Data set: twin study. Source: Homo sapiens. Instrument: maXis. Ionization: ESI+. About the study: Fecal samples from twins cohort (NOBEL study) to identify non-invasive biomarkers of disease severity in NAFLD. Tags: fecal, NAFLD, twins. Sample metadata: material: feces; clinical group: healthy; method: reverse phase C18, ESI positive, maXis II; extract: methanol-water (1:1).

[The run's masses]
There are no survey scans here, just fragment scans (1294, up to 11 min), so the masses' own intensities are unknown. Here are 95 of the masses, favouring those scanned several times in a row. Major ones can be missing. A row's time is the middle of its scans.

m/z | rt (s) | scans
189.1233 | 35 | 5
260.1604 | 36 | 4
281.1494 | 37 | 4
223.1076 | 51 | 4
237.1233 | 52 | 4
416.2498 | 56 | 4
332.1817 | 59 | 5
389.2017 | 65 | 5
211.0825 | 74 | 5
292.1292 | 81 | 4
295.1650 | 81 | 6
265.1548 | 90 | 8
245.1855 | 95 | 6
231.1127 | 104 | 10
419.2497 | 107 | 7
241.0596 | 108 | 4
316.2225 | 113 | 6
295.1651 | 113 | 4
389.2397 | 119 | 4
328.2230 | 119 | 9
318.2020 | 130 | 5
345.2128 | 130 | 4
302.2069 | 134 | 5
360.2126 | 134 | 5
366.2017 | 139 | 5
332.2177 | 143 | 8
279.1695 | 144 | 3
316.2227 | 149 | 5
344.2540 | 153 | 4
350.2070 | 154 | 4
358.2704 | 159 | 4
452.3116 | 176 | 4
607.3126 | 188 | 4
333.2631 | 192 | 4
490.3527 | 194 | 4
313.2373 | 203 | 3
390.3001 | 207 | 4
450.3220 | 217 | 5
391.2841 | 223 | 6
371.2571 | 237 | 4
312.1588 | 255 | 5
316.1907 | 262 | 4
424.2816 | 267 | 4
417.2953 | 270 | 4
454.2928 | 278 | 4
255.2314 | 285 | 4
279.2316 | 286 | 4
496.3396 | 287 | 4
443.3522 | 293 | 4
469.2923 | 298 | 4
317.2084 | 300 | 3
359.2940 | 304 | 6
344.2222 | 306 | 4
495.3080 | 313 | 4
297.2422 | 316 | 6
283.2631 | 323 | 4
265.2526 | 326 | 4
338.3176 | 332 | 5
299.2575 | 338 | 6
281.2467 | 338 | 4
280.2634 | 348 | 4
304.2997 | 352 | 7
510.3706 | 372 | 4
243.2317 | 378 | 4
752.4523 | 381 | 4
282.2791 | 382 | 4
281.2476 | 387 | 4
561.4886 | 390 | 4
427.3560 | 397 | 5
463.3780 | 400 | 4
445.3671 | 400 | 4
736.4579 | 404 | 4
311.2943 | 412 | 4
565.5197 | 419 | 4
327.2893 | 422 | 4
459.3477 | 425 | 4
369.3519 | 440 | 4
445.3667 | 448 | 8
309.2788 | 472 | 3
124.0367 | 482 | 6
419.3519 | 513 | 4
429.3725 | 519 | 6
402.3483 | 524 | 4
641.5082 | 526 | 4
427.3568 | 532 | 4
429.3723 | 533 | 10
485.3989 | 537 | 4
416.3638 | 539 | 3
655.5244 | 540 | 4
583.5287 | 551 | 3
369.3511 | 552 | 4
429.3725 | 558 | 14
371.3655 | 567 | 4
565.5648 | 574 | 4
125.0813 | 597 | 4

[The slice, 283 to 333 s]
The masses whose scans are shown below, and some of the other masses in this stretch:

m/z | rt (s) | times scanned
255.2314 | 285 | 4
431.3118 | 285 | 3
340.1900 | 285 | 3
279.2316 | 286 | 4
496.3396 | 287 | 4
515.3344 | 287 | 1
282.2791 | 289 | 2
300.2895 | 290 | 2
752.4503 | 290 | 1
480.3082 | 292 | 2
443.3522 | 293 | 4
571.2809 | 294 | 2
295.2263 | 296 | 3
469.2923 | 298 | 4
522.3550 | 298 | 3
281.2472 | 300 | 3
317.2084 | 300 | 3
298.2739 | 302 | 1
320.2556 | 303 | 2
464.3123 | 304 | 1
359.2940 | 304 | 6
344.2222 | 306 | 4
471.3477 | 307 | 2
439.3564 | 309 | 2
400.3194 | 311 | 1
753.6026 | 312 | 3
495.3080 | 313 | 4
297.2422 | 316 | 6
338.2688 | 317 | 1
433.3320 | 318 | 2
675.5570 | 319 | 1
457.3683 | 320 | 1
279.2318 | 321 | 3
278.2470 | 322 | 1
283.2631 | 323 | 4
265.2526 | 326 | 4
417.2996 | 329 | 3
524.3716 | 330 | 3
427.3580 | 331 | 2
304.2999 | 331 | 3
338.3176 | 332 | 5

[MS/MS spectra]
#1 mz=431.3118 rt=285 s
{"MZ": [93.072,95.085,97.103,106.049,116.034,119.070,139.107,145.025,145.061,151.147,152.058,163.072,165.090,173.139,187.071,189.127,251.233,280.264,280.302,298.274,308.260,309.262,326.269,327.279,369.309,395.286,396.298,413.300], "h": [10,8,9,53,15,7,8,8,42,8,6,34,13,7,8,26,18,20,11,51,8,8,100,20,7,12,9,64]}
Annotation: Ion C22H43N2O6+, likely [M+H]+ of C22H42N2O6; structure open. (p = 0.94).
Peak formulas, by exact mass: 95.085: C7H11+; 106.049: C3H8NO3+; 116.034: C4H6NO3+; 119.070: C5H11O3+; 145.061: C5H9N2O3+; 151.147: C11H19+; 163.072: C5H11N2O4+; 165.090: C10H13O2+; 187.071: C7H11N2O4+; 189.127: C13H17O+; 326.269: C19H36NO3+; 369.309: C21H41N2O3+ loss of CH2O3; 413.300: C22H41N2O5+ loss of H2O
Structure candidates for C22H42N2O6 [M+H]+, most likely first: N-3-hydroxy-13-methyl-hexadecanoyl glycyl-serine, CC(C)CCCCCCCCCCCC(O)CC(=O)NCC(=O)NC(CO)C(=O)O (0.46); CCCCCCCCCCCCCCC(O)CC(=O)NCC(=O)NC(CO)C(=O)O (in silico) (0.04); other (0.50)

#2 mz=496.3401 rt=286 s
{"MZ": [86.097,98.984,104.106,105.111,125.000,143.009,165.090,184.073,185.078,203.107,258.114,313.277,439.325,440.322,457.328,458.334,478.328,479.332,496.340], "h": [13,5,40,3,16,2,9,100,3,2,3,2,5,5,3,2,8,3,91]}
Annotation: lysophosphatidylcholine; LPC 16:0; C24H50NO7P; [M+H]+.
Peak formulas, by exact mass: 86.097: C5H12N+; 98.984: H4O4P+; 104.106: C5H14NO+; 165.090: C10H13O2+; 184.073: C5H15NO4P+; 478.328: C24H49NO6P+ loss of H2O; 496.340: C24H51NO7P+ (precursor)

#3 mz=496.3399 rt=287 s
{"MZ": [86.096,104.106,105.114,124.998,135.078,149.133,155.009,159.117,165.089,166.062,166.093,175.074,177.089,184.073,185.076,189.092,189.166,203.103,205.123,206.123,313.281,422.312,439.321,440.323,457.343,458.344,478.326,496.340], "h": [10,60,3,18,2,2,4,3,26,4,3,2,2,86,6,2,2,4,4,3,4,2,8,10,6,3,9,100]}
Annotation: Level 3: LPC 16:0 | C24H50NO7P | [M+H]+.
Peak formulas, by exact mass: 86.096: C5H12N+; 104.106: C5H14NO+; 124.998: C2H6O4P+; 155.009: C3H8O5P+; 166.062: C5H13NO3P+; 184.073: C5H15NO4P+; 478.326: C24H49NO6P+ loss of H2O; 496.340: C24H51NO7P+ (precursor)

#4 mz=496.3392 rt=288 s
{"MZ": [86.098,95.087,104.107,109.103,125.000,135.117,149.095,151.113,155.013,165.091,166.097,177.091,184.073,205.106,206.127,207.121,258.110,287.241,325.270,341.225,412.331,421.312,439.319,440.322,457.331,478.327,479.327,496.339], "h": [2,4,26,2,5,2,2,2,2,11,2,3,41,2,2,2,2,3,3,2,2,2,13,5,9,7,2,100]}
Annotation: Lipid: LPC 16:0 (C24H50NO7P, [M+H]+).
Peak formulas, by exact mass: 104.107: C5H14NO+; 125.000: C2H6O4P+; 149.095: C10H13O+; 165.091: C10H13O2+; 177.091: C11H13O2+; 184.073: C5H15NO4P+; 478.327: C24H49NO6P+ loss of H2O; 496.339: C24H51NO7P+ (precursor)

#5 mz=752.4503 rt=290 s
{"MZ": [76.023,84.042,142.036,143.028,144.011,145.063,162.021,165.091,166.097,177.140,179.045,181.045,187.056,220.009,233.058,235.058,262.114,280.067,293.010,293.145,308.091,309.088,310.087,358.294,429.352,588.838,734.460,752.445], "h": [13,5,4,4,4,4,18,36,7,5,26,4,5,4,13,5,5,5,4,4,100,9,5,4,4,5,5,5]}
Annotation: Ion C39H66N3O9S+, likely [M+H]+ of C39H65N3O9S; structure open. (p = 0.78).
Peak formulas, by exact mass: 144.011: C5H6NO2S+; 162.021: C5H8NO3S+; 165.091: C10H13O2+; 179.045: C8H7N2O3+; 220.009: C6H6NO8+; 235.058: C12H11O5+; 293.010: C13H9O6S+; 429.352: C29H49S+; 752.445: C39H66N3O9S+ (precursor)

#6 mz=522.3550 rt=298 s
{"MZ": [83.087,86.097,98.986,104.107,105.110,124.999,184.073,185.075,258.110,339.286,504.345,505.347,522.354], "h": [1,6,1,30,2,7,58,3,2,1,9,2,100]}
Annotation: lysophosphatidylcholine; LPC 18:1; C26H52NO7P; [M+H]+.
Peak formulas, by exact mass: 86.097: C5H12N+; 104.107: C5H14NO+; 124.999: C2H6O4P+; 184.073: C5H15NO4P+; 504.345: C26H51NO6P+ loss of H2O; 522.354: C26H53NO7P+ (precursor)

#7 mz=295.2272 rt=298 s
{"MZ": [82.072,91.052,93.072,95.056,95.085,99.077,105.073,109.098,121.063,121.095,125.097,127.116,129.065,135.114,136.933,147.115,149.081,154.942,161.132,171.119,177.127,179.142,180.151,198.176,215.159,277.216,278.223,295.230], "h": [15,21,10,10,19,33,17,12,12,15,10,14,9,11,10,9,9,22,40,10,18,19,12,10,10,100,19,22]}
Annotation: The ion is C18H31O3+. (p = 0.98).
Peak formulas, by exact mass: 95.085: C7H11+; 121.063: C8H9O+; 161.132: C12H17+; 177.127: C12H17O+; 179.142: C12H19O+; 277.216: C18H29O2+ loss of H2O; 278.223: C18H30O2+•

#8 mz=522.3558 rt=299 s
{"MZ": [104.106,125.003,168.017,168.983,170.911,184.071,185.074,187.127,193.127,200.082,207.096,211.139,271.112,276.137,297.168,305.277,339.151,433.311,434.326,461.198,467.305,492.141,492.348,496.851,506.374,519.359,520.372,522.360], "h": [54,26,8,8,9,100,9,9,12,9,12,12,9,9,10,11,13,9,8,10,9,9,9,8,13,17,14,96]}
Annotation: Lipid: LPC 18:1 (C26H52NO7P, [M+H]+).
Peak formulas, by exact mass: 104.106: C5H14NO+; 434.326: C26H44NO4+

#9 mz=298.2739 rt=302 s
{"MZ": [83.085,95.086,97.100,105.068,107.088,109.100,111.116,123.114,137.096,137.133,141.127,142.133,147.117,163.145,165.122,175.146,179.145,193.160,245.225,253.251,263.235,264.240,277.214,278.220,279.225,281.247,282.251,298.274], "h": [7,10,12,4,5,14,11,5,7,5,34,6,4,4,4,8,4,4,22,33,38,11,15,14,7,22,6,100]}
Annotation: The ion is C18H36NO2+. (p = 0.97).
Peak formulas, by exact mass: 83.085: C6H11+; 95.086: C7H11+; 109.100: C8H13+; 111.116: C8H15+; 137.096: C9H13O+; 137.133: C10H17+; 141.127: C9H17O+; 147.117: C11H15+; 245.225: C18H29+ loss of 2 H2O + NH3; 253.251: C17H33O+ loss of CH3NO; 263.235: C18H31O+ loss of H2O + NH3; 281.247: C18H33O2+ loss of NH3; 298.274: C18H36NO2+ (precursor)

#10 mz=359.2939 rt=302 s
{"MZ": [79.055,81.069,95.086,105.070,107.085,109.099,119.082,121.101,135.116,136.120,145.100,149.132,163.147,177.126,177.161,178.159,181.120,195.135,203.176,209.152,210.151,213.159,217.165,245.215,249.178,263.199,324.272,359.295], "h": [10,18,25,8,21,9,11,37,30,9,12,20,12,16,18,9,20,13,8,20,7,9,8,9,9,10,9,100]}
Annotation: The ion is C24H39O2+. (p = 1.00).
Peak formulas, by exact mass: 79.055: C6H7+; 81.069: C6H9+; 95.086: C7H11+; 105.070: C8H9+; 107.085: C8H11+; 121.101: C9H13+; 135.116: C10H15+; 145.100: C11H13+; 149.132: C11H17+; 163.147: C12H19+; 177.126: C12H17O+; 209.152: C13H21O2+; 263.199: C17H27O2+ loss of C7H12; 359.295: C24H39O2+ (precursor)

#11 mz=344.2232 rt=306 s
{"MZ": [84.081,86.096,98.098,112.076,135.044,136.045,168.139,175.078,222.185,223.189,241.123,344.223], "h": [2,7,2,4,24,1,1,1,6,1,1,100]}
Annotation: C21H29NO3, seen as [M+H]+. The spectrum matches Piperolein B, O=C(CCCCCCC=Cc1ccc2c(c1)OCO2)N1CCCCC1 (MSI level 2).
Peak formulas, by exact mass: 84.081: C5H10N+ tetrahydropyridinium (piperidine type); 86.096: C5H12N+ from *N1CCCCC1; 112.076: C6H10NO+ from *C(=O)N1CCCCC1; 135.044: C8H7O2+; 222.185: C14H24NO+ from *C=CCCCCCCC(=O)N1CCCCC1; 344.223: C21H30NO3+ (precursor)

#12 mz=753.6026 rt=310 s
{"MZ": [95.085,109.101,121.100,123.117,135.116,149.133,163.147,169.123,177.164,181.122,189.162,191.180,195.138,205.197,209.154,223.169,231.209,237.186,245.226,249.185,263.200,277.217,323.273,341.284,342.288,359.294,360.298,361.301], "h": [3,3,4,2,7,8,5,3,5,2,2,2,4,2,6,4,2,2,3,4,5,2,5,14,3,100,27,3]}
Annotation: The ion is C48H81O6+. (p = 1.00).
Peak formulas, by exact mass: 135.116: C10H15+; 149.133: C11H17+; 163.147: C12H19+; 177.164: C13H21+; 195.138: C12H19O2+; 209.154: C13H21O2+; 263.200: C17H27O2+; 323.273: C24H35+; 341.284: C24H37O+; 359.294: C24H39O2+

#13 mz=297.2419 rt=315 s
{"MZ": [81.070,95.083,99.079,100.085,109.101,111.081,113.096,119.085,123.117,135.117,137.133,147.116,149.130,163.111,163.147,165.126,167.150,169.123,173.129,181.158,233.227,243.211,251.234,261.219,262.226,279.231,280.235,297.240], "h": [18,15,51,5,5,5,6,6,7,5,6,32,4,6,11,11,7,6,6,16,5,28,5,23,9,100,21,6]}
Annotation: Ion C18H33O3+, likely [M+H]+ of C18H32O3; structure open. (p = 0.93).
Peak formulas, by exact mass: 81.070: C6H9+; 99.079: C6H11O+; 109.101: C8H13+; 111.081: C7H11O+; 113.096: C7H13O+; 119.085: C9H11+; 123.117: C9H15+; 137.133: C10H17+; 147.116: C11H15+; 163.111: C11H15O+; 163.147: C12H19+; 165.126: C11H17O+; 181.158: C12H21O+; 243.211: C18H27+ loss of 3 H2O; 279.231: C18H31O2+ loss of H2O; 297.240: C18H33O3+ (precursor)

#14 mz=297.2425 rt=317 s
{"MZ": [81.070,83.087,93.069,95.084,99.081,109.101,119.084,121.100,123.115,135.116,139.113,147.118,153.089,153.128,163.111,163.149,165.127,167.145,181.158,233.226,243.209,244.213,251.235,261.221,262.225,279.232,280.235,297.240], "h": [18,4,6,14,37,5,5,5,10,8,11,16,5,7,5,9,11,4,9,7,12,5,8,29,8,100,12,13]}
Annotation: Ion C18H33O3+, likely [M+H]+ of C18H32O3; structure open. (p = 0.93). Class: Fatty Acyls.
Peak formulas, by exact mass: 81.070: C6H9+; 93.069: C7H9+; 95.084: C7H11+; 99.081: C6H11O+; 109.101: C8H13+; 121.100: C9H13+; 135.116: C10H15+; 163.111: C11H15O+; 165.127: C11H17O+; 181.158: C12H21O+; 233.226: C17H29+ loss of CH2O2 + H2O; 243.209: C18H27+ loss of 3 H2O; 251.235: C17H31O+ loss of CH2O2; 261.221: C18H29O+ loss of 2 H2O; 279.232: C18H31O2+ loss of H2O; 297.240: C18H33O3+ (precursor)

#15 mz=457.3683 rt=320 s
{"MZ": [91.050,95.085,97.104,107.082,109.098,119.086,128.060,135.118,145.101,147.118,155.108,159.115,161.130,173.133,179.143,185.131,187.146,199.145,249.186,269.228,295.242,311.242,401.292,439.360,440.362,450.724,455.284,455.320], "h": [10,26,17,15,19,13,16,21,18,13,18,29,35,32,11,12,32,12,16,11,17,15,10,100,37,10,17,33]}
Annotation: Ion formula probably C30H49O3+.

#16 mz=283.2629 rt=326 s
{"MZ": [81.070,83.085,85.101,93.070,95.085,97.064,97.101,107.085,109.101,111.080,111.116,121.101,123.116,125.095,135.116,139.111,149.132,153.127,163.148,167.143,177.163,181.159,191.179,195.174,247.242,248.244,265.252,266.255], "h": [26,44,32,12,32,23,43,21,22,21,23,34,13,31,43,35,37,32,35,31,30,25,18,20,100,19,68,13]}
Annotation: The ion is C18H35O2+. (p = 1.00).
Peak formulas, by exact mass: 81.070: C6H9+; 83.085: C6H11+; 85.101: C6H13+; 93.070: C7H9+; 95.085: C7H11+; 97.064: C6H9O+; 97.101: C7H13+; 107.085: C8H11+; 109.101: C8H13+; 111.080: C7H11O+; 111.116: C8H15+; 121.101: C9H13+; 123.116: C9H15+; 125.095: C8H13O+; 135.116: C10H15+; 139.111: C9H15O+; 149.132: C11H17+; 153.127: C10H17O+; 167.143: C11H19O+; 181.159: C12H21O+; 195.174: C13H23O+ loss of C5H12O; 247.242: C18H31+ loss of 2 H2O; 265.252: C18H33O+ loss of H2O

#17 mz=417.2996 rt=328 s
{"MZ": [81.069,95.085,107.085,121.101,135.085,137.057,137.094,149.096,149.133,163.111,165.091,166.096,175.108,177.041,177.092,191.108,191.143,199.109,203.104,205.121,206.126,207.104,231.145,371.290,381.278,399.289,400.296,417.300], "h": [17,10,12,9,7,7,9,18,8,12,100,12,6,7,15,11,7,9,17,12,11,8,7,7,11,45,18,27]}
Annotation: The ion is C26H41O4+. (p = 0.97).
Peak formulas, by exact mass: 81.069: C6H9+; 95.085: C7H11+; 107.085: C8H11+; 121.101: C9H13+; 149.096: C10H13O+; 163.111: C11H15O+; 165.091: C10H13O2+; 191.143: C13H19O+; 205.121: C13H17O2+; 381.278: C26H37O2+ loss of 2 H2O; 399.289: C26H39O3+ loss of H2O; 417.300: C26H41O4+ (precursor)
Structure candidates for C26H40O4 [M+H]+, most likely first: CC(=CCCCCC(C)C(=O)O)CCCC1(C)CCc2c(C)c(O)c(C)c(C)c2O1 (0.11); other (0.89)

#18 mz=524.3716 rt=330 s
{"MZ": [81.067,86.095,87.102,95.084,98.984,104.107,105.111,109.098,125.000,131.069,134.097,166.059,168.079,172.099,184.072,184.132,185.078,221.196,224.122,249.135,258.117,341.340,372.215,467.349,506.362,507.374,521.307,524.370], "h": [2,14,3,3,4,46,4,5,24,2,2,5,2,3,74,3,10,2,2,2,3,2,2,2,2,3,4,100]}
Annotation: Level 3: LPC 18:0 | C26H54NO7P | [M+H]+.
Peak formulas, by exact mass: 86.095: C5H12N+; 98.984: H4O4P+; 104.107: C5H14NO+; 125.000: C2H6O4P+; 184.072: C5H15NO4P+; 184.132: C10H18NO2+; 524.370: C26H55NO7P+ (precursor)

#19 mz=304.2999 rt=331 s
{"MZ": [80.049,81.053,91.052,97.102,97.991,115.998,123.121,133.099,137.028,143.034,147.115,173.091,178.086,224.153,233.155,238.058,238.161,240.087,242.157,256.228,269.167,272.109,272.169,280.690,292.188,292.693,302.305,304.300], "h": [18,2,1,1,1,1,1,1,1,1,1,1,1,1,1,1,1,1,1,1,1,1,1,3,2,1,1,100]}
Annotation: The ion is C21H38N+. (p = 0.94).
Peak formulas, by exact mass: 80.049: C5H6N+; 304.300: C21H38N+ (precursor)

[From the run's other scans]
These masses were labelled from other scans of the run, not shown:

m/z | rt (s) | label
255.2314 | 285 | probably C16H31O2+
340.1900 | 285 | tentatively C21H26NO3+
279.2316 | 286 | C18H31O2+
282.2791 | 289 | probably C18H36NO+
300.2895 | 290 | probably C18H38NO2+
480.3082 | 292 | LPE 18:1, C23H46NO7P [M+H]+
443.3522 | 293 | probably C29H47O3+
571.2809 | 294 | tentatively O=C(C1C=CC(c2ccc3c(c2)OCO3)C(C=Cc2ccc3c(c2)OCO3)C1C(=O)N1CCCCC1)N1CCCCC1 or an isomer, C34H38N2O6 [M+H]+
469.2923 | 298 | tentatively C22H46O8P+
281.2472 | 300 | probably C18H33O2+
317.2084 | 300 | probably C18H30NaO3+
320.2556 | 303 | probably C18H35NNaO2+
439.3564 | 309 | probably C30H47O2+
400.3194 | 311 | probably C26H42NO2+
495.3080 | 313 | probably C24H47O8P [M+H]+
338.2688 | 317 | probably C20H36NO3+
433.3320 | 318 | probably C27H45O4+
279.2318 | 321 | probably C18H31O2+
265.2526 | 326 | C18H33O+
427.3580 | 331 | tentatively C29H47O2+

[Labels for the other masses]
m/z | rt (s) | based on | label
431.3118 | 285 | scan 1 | probably C22H42N2O6 [M+H]+
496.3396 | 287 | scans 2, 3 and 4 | LPC 16:0, C24H50NO7P [M+H]+
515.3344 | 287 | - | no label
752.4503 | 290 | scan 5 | probably C39H65N3O9S [M+H]+
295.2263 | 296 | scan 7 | C18H31O3+
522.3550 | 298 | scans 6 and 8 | LPC 18:1, C26H52NO7P [M+H]+
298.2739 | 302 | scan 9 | C18H36NO2+
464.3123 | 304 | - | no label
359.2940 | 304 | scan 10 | C24H39O2+
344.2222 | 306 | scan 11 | putatively Piperolein B, C21H29NO3 [M+H]+
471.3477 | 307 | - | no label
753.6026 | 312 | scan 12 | C48H81O6+
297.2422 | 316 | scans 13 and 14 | probably C18H32O3 [M+H]+
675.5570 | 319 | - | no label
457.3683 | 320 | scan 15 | tentatively C30H49O3+
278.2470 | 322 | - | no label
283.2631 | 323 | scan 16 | C18H35O2+
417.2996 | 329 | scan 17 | C26H41O4+
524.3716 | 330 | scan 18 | LPC 18:0, C26H54NO7P [M+H]+
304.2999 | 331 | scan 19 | C21H38N+
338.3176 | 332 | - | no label